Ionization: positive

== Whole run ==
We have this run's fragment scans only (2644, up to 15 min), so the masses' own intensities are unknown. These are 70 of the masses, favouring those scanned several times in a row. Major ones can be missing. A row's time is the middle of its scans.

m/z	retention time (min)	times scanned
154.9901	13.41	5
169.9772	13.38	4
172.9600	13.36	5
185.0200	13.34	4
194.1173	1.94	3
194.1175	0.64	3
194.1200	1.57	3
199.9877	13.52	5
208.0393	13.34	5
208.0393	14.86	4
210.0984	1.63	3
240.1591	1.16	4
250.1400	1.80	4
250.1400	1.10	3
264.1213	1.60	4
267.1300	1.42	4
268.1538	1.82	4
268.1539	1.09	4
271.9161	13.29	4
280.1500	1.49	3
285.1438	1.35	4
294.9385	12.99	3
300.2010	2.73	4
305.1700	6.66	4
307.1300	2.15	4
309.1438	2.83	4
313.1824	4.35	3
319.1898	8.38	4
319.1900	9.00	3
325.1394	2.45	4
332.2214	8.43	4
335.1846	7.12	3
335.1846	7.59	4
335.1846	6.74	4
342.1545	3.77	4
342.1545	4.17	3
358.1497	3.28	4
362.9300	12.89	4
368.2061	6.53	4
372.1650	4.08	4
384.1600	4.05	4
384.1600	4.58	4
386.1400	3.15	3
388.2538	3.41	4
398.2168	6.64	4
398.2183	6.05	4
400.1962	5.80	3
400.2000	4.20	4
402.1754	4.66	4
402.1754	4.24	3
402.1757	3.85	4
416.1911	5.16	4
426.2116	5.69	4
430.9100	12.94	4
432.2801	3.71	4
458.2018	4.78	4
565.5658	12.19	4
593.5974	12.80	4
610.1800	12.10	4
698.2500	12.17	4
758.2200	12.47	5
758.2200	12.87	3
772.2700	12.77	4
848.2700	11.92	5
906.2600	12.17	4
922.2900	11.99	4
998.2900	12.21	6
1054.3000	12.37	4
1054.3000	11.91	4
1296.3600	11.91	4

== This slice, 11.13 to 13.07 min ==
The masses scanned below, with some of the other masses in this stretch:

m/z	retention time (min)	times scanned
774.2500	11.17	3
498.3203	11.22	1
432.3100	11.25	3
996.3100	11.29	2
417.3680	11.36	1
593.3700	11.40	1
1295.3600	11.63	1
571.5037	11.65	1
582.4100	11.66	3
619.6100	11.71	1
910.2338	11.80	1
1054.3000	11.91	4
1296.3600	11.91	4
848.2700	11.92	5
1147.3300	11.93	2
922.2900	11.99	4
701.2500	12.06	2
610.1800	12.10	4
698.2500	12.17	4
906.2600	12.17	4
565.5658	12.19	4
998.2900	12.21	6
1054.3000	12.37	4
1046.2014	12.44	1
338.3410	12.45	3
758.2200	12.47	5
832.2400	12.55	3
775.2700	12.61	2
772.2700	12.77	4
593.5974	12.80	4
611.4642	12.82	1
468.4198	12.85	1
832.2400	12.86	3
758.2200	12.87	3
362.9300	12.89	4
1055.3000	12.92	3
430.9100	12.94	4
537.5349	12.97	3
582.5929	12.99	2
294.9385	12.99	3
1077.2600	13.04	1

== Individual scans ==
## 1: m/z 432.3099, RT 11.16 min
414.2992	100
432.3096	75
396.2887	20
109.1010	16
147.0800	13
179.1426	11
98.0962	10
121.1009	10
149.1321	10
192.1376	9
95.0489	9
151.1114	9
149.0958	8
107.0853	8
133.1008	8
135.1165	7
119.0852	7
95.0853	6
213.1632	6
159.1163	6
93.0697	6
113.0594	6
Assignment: Ion formula C26H42NO4+; adduct and structure open.

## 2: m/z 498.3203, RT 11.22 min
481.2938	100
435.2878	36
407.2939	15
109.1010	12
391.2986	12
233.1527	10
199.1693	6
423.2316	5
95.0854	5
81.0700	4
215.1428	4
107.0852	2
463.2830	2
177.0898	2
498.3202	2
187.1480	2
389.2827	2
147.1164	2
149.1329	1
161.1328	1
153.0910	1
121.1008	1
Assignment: Ion C30H44NO5+, likely [M+NH4]+ of C30H40O5; structure open.

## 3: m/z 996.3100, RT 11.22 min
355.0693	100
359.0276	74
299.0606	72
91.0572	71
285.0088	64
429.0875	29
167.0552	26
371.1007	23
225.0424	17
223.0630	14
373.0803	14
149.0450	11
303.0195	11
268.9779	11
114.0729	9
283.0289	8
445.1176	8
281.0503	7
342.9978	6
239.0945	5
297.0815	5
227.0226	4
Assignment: Reads as siloxane background ion.

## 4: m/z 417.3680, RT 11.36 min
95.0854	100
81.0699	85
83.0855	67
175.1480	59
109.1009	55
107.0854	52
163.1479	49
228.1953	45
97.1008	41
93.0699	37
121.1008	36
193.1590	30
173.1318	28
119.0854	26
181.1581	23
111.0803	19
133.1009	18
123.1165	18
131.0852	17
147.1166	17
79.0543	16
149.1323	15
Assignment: Formula candidates: C23H49N2O4+, score 0.67. Small ions: 109.1009 C8H13+, 107.0854 C8H11+, 95.0854 C7H11+, 83.0855 C6H11+, 81.0699 C6H9+.

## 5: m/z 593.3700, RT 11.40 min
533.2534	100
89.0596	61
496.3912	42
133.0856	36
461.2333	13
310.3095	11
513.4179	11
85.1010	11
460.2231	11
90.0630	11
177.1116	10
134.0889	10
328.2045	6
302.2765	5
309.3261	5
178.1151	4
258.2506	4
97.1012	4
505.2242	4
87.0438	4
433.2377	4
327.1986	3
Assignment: Small ions: 89.0596 C4H9O2+, 85.1010 C6H13+.

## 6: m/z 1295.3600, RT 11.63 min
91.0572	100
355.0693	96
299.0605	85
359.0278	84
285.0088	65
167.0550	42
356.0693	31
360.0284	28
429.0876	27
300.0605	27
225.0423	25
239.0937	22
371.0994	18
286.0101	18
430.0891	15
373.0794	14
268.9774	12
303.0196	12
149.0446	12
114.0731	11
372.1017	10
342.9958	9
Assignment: Reads as siloxane background ion.

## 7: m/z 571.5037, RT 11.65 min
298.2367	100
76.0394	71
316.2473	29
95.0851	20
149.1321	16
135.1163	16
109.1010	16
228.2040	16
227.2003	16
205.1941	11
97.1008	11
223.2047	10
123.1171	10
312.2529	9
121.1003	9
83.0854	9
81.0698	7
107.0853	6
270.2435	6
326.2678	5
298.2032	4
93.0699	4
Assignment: Formula candidates: C33H67N2O5+, score 0.68. Small ions: 149.1321 C11H17+, 135.1163 C10H15+, 109.1010 C8H13+, 95.0851 C7H11+, 76.0394 C2H6NO2+.

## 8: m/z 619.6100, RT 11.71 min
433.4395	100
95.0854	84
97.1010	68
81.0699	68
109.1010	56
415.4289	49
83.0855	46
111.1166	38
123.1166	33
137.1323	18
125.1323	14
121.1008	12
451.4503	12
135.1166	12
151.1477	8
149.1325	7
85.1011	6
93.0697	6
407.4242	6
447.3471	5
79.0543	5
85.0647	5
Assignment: Formula candidates: C40H79N2O2+, score 0.21. Small ions: 109.1010 C8H13+, 97.1010 C7H13+, 95.0854 C7H11+, 83.0855 C6H11+, 81.0699 C6H9+.

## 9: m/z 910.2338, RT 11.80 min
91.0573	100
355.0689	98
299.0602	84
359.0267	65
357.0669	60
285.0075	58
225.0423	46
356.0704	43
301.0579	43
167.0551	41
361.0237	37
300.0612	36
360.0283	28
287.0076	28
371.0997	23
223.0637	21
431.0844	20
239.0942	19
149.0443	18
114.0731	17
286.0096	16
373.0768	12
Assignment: Reads as siloxane background ion.

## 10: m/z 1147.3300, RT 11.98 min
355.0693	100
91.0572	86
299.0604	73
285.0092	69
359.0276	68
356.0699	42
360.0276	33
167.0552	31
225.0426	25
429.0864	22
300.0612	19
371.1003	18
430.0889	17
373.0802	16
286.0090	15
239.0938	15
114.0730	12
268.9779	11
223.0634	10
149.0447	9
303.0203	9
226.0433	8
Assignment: Reads as siloxane background ion.

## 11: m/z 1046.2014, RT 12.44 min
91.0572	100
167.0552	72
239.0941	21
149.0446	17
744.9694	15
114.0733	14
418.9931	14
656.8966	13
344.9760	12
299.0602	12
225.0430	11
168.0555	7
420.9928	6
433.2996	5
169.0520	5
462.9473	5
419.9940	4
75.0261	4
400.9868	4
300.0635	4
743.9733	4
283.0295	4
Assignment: Reads as siloxane background ion.

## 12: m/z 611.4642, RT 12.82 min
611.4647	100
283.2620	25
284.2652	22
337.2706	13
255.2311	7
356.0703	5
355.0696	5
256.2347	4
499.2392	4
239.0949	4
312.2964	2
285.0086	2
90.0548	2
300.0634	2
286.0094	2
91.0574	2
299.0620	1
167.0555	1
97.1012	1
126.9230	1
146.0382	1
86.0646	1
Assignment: Tentative composition C37H64NaO5+. Another ion of the same compound would help confirm this.

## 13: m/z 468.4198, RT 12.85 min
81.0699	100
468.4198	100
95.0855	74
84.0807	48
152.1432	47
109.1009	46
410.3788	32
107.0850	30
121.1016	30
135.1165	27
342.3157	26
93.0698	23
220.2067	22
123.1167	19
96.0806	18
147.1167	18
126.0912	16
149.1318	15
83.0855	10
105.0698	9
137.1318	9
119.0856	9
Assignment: Ion C32H54NO+, likely [M+H]+ of C32H53NO; structure open. Likely class: Prenol lipids.

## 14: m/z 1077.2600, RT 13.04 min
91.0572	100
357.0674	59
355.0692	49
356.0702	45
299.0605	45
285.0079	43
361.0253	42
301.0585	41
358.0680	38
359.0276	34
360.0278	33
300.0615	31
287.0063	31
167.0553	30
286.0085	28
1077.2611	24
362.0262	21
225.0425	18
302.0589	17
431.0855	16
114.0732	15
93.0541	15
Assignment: Small ions: 93.0541 C3H9O3+.

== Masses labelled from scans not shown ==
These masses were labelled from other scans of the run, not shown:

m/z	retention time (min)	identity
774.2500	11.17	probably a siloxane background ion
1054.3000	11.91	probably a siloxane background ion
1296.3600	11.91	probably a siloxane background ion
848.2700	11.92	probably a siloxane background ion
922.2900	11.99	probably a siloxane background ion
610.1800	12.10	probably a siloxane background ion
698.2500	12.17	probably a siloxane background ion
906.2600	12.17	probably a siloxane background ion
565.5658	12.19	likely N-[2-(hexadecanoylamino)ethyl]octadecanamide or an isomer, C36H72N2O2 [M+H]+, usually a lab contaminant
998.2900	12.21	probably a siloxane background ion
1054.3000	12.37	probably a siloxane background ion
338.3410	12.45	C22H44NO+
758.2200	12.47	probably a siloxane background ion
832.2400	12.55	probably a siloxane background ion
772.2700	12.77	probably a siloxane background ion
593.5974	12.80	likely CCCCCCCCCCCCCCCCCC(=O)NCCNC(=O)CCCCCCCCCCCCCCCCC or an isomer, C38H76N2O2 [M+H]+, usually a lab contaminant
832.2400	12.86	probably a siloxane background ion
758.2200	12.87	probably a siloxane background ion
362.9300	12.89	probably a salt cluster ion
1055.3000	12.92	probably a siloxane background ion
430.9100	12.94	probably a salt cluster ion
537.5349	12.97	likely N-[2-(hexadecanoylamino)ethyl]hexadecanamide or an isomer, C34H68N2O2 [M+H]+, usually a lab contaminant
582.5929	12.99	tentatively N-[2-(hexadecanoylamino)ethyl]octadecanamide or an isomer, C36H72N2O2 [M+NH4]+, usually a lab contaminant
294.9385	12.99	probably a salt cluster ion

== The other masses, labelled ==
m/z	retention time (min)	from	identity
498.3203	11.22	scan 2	probably C30H40O5 [M+NH4]+
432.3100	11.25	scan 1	C26H42NO4+
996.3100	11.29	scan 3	probably a siloxane background ion
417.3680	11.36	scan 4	unknown
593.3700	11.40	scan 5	unknown
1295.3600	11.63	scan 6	probably a siloxane background ion
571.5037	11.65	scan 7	unknown
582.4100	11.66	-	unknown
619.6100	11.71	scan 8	unknown
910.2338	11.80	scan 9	probably a siloxane background ion
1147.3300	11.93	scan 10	probably a siloxane background ion
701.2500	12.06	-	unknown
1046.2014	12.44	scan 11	probably a siloxane background ion
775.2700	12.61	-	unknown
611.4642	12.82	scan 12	tentatively C37H64NaO5+
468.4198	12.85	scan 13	probably C32H53NO [M+H]+
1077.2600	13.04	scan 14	unknown